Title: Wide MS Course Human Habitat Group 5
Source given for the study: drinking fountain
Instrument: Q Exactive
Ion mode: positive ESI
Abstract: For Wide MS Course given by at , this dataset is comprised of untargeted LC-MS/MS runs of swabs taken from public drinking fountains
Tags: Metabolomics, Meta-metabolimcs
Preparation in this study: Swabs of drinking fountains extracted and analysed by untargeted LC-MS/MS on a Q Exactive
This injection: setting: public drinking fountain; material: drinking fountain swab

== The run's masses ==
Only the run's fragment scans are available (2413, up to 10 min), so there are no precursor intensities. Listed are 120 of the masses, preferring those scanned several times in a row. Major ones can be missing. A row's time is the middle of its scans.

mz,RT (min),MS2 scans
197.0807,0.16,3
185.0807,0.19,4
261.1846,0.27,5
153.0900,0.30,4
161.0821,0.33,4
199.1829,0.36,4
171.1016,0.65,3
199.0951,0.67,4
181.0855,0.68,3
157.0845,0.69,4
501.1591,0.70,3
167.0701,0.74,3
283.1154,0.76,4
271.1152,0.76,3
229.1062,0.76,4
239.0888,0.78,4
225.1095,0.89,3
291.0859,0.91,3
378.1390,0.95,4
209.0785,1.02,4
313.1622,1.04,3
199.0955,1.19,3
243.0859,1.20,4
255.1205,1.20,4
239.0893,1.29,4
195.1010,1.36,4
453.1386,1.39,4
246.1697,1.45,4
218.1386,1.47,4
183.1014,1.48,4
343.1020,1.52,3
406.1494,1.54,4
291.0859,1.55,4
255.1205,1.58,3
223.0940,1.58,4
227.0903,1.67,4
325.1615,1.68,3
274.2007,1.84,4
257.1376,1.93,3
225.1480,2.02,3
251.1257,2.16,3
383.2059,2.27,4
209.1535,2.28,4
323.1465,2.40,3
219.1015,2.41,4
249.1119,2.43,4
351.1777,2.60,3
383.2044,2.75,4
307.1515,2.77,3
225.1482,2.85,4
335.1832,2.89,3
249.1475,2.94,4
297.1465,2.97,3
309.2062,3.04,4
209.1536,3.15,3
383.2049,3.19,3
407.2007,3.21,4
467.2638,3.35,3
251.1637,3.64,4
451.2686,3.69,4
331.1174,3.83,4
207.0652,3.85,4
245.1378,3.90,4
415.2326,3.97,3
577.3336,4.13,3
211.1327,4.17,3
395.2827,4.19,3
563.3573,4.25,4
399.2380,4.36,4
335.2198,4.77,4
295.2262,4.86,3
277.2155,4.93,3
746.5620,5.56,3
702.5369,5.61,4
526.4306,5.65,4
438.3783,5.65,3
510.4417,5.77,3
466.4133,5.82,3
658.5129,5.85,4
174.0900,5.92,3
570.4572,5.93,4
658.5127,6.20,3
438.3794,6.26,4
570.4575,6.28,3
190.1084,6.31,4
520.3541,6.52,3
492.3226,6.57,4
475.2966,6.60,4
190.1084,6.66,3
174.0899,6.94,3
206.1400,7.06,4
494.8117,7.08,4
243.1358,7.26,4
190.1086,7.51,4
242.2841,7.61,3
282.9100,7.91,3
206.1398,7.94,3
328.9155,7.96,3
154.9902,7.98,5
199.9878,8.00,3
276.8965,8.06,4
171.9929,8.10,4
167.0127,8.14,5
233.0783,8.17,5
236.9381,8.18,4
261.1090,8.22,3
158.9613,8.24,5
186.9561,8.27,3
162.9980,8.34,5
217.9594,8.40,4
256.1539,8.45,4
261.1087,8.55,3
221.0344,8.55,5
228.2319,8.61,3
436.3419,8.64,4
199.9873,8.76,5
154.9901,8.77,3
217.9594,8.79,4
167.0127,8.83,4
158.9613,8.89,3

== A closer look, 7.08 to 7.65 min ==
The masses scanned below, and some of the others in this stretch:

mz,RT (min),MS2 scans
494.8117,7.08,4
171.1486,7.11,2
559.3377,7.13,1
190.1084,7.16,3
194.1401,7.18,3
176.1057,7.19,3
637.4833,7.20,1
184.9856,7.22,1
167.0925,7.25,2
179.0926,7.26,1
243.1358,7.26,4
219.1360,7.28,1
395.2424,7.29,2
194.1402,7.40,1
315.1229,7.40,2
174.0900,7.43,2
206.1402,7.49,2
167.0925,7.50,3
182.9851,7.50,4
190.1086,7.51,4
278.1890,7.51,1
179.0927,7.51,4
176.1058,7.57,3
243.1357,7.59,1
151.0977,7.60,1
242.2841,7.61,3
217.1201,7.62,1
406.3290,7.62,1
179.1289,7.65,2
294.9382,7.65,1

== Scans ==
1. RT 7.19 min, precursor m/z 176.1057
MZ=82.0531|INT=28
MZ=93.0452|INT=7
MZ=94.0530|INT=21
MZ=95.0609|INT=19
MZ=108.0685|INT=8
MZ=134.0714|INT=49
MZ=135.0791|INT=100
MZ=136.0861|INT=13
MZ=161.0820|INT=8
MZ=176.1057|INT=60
By mass alone: 134.0714 C7H8N3+. No confident formula. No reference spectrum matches.

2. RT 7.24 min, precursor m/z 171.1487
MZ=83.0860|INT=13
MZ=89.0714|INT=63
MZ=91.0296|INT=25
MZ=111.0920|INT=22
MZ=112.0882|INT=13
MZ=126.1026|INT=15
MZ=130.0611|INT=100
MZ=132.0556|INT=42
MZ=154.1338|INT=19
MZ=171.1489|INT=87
Ion formula probably C9H19N2O+. This spectrum alone may not be enough to confirm it.

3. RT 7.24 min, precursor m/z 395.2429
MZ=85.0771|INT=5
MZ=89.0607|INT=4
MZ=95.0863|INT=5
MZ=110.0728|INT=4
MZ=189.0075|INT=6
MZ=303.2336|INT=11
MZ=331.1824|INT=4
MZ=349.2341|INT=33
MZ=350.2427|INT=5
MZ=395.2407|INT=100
Ion formula probably C22H35O6+.

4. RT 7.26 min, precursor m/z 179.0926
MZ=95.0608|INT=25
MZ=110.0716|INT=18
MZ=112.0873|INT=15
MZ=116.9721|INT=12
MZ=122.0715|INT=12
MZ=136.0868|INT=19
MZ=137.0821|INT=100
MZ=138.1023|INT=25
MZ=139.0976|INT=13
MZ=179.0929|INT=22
C8H11N4O+; most likely C8H10N4O as [M+H]+. No structure assigned. Confidence 0.83.
Annotated peaks:
95.0608: C5H7N2+ (C3H4N2O lost)
110.0716: C5H8N3+ (C3H3NO lost)
112.0873: C5H10N3+ (C3HNO lost)
122.0715: C6H8N3+ (C2H3NO lost)
136.0868: C7H10N3+ (HNCO lost)
137.0821: C6H9N4+ (C2H2O lost)
179.0929: C8H11N4O+ precursor

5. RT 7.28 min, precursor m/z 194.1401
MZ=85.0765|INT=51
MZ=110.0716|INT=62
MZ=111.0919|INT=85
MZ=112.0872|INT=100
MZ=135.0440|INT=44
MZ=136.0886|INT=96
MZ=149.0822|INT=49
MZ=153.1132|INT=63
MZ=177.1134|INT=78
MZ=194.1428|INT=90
Neutral losses: NH3 to 177.1134, C2H7N to 149.0822. By mass alone: 153.1132 C7H13N4+, 149.0822 C7H9N4+, 111.0919 C6H11N2+, 85.0765 C4H9N2+. No confident formula. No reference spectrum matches.

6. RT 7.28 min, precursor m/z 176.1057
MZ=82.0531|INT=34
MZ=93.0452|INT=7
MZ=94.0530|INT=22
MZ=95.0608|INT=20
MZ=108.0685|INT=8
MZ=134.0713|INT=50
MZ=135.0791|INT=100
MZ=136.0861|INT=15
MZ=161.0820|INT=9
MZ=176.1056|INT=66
By mass alone: 161.0820 C8H9N4+, 134.0713 C7H8N3+. No confident formula. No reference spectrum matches.

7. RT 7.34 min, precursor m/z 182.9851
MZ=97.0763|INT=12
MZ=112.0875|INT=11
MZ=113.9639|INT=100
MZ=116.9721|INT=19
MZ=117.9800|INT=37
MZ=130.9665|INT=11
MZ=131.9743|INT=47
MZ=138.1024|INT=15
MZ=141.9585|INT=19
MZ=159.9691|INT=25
Reads as inorganic or metal-containing ion. Confidence 0.80.

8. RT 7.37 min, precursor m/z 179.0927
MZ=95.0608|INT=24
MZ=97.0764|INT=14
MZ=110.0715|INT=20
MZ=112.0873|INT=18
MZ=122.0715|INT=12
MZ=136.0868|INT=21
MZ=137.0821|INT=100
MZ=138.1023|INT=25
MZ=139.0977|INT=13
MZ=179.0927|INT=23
C8H11N4O+; most likely C8H10N4O as [M+H]+. No structure assigned. Confidence 0.83.
Annotated peaks:
95.0608: C5H7N2+ (C3H4N2O lost)
97.0764: C5H9N2+ (C3H2N2O lost)
110.0715: C5H8N3+ (C3H3NO lost)
112.0873: C5H10N3+ (C3HNO lost)
122.0715: C6H8N3+ (C2H3NO lost)
136.0868: C7H10N3+ (HNCO lost)
137.0821: C6H9N4+ (C2H2O lost)
179.0927: C8H11N4O+ precursor

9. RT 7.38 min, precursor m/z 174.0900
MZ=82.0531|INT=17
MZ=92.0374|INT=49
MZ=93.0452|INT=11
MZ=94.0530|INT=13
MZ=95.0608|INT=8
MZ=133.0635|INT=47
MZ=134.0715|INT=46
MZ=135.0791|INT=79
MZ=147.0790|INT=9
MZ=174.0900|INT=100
Neutral losses: HCN to 147.0790. By mass alone: 95.0608 C5H7N2+. No confident formula. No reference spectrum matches.

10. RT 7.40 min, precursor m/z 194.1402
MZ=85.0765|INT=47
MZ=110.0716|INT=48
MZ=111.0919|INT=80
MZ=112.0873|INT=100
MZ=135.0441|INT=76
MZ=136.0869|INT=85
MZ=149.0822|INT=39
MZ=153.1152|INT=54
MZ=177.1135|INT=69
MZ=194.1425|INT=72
Neutral losses: NH3 to 177.1135, C2H7N to 149.0822. Formula candidates: C9H16N5+, score 0.88. If right, neutral C9H15N5, [M+H]+. If C9H16N5+: assigned ions: 149.0822 C7H9N4+, 136.0869 C7H10N3+, 112.0873 C5H10N3+, 111.0919 C6H11N2+, 110.0716 C5H8N3+, 85.0765 C4H9N2+. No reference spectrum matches.

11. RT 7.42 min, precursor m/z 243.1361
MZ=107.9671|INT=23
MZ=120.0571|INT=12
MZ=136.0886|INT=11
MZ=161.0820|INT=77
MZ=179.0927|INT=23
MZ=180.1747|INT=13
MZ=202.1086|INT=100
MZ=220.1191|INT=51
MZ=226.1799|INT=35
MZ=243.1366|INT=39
The ion is C12H15N6+. This ion alone may not settle the call.

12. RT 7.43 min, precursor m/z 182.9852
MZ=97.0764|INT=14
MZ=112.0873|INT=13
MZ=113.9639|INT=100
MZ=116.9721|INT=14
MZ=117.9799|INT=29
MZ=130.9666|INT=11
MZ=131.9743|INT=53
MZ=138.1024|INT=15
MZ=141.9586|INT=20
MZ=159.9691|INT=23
Reads as inorganic or metal-containing ion. Confidence 0.80.

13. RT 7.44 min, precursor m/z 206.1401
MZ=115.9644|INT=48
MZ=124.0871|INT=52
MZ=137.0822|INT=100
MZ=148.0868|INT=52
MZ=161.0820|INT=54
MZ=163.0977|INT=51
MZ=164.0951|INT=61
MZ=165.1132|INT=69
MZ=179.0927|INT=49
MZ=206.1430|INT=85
Neutral losses: C2H7N to 161.0820. By mass alone: 163.0977 C8H11N4+, 148.0868 C8H10N3+, 137.0822 C6H9N4+, 124.0871 C6H10N3+. No confident formula. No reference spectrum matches.

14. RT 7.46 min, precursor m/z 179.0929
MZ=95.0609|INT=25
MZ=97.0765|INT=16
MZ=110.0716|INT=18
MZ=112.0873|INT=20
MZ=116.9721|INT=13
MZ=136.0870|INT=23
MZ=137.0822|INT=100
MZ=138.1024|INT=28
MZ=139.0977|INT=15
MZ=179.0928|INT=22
C8H11N4O+; most likely C8H10N4O as [M+H]+. No structure assigned. Confidence 0.83.
Annotated peaks:
95.0609: C5H7N2+ (C3H4N2O lost)
97.0765: C5H9N2+ (C3H2N2O lost)
110.0716: C5H8N3+ (C3H3NO lost)
112.0873: C5H10N3+ (C3HNO lost)
136.0870: C7H10N3+ (HNCO lost)
137.0822: C6H9N4+ (C2H2O lost)
179.0928: C8H11N4O+ precursor

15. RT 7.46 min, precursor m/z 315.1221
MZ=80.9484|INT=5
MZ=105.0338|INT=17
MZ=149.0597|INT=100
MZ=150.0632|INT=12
Tentatively Diethylene glycol dibenzoate, O=C(OCCOCCOC(=O)c1ccccc1)c1ccccc1 (C18H18O5, [M+H]+). Confidence 0.57.
Ranked candidates for C18H18O5 [M+H]+:
Diethylene glycol dibenzoate, O=C(OCCOCCOC(=O)c1ccccc1)c1ccccc1 57%
none of these 43%
Annotated peaks:
105.0338: C7H5O+
149.0597: C9H9O2+ (C9H10O3 lost)

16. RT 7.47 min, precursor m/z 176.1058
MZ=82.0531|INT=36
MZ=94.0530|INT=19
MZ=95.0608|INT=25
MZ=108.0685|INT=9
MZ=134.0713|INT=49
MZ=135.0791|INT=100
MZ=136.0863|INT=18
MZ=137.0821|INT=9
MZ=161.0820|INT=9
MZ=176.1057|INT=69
Ion formula probably C11H14NO+. This spectrum alone may not be enough to confirm it.

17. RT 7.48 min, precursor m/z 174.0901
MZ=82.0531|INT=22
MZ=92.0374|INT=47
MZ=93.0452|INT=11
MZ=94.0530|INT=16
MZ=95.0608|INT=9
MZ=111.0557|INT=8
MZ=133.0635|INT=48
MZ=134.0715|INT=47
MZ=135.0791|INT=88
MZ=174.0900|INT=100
No confident formula. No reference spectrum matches.

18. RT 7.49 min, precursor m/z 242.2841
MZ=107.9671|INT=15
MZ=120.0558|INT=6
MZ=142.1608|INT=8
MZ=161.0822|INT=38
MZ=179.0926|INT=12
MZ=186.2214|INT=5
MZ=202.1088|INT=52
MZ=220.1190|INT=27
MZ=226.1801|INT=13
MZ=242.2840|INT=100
Ion formula probably C16H36N+. Much of the strong signal is not assigned to this ion.

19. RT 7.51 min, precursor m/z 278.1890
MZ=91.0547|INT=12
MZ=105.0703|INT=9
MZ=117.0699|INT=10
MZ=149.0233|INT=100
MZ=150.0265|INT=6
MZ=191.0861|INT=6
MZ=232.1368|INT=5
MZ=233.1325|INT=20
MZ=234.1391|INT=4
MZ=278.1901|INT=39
The ion is C20H24N+. Much of the strong signal is not assigned to this ion.

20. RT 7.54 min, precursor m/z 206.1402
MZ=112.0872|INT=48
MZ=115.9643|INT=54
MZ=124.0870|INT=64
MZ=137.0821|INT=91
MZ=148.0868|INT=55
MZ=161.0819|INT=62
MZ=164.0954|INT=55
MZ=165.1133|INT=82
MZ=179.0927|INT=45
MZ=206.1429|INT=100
Neutral losses: C2H7N to 161.0819. Formula candidates: C10H16N5+, score 0.87. If C10H16N5+: fragments: 165.1133 C8H13N4+, 161.0819 C8H9N4+, 148.0868 C8H10N3+, 137.0821 C6H9N4+, 124.0870 C6H10N3+, 112.0872 C5H10N3+. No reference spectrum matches.

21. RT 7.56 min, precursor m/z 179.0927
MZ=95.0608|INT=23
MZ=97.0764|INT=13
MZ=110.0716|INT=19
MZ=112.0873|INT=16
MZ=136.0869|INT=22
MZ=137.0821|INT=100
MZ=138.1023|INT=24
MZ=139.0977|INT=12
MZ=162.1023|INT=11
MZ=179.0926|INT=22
C8H11N4O+; most likely C8H10N4O as [M+H]+. No structure assigned. Confidence 0.83.
Annotated peaks:
95.0608: C5H7N2+ (C3H4N2O lost)
97.0764: C5H9N2+ (C3H2N2O lost)
110.0716: C5H8N3+ (C3H3NO lost)
112.0873: C5H10N3+ (C3HNO lost)
136.0869: C7H10N3+ (HNCO lost)
137.0821: C6H9N4+ (C2H2O lost)
179.0926: C8H11N4O+ precursor

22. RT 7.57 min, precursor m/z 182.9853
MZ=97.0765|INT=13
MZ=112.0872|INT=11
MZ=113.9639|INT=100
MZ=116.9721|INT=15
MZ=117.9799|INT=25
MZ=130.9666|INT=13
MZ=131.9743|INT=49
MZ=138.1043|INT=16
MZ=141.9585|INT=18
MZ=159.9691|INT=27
Reads as inorganic or metal-containing ion. Confidence 0.80.

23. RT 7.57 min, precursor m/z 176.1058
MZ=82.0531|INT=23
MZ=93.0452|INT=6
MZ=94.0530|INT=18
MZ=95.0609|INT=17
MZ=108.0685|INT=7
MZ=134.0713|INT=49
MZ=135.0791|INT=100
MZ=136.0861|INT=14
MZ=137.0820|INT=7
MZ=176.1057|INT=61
By mass alone: 137.0820 C6H9N4+, 134.0713 C7H8N3+. No confident formula. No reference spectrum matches.

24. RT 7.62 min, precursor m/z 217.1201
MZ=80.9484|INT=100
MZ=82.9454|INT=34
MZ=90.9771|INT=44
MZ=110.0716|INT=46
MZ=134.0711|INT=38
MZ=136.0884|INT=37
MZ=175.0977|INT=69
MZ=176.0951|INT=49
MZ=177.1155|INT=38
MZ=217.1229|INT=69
By mass alone: 134.0711 C7H8N3+. No confident formula. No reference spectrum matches.

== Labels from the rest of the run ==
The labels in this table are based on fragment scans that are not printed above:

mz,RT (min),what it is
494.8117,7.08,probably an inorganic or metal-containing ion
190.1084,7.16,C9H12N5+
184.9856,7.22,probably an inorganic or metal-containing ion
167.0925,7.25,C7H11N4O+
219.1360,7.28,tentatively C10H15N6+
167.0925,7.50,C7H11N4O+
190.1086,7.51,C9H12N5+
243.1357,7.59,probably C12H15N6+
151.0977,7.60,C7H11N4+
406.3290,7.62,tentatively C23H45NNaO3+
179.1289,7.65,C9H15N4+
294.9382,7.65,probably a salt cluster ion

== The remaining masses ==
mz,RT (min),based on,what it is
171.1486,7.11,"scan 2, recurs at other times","tentatively C9H19N2O+ (perhaps background, or a peak's tail)"
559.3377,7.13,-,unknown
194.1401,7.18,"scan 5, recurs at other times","unknown (perhaps background, or a peak's tail)"
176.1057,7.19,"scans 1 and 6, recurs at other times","unknown (perhaps background, or a peak's tail)"
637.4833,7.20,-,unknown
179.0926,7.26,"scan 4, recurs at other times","probably C8H10N4O [M+H]+ (perhaps background, or a peak's tail)"
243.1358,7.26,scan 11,probably C12H15N6+
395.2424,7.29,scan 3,tentatively C22H35O6+
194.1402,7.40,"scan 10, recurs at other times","unknown (perhaps background, or a peak's tail)"
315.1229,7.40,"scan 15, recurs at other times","tentatively Diethylene glycol dibenzoate, C18H18O5 [M+H]+, usually a lab contaminant (perhaps background, or a peak's tail)"
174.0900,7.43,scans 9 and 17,unknown
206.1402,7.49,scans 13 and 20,unknown
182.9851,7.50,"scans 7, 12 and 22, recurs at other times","probably an inorganic or metal-containing ion (perhaps background, or a peak's tail)"
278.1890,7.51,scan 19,probably C20H24N+ (the spectrum may be mixed)
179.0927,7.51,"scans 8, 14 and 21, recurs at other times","probably C8H10N4O [M+H]+ (perhaps background, or a peak's tail)"
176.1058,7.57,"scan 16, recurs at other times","tentatively C11H14NO+ (perhaps background, or a peak's tail)"
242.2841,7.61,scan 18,tentatively C16H36N+ (the spectrum may be mixed)
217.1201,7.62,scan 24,unknown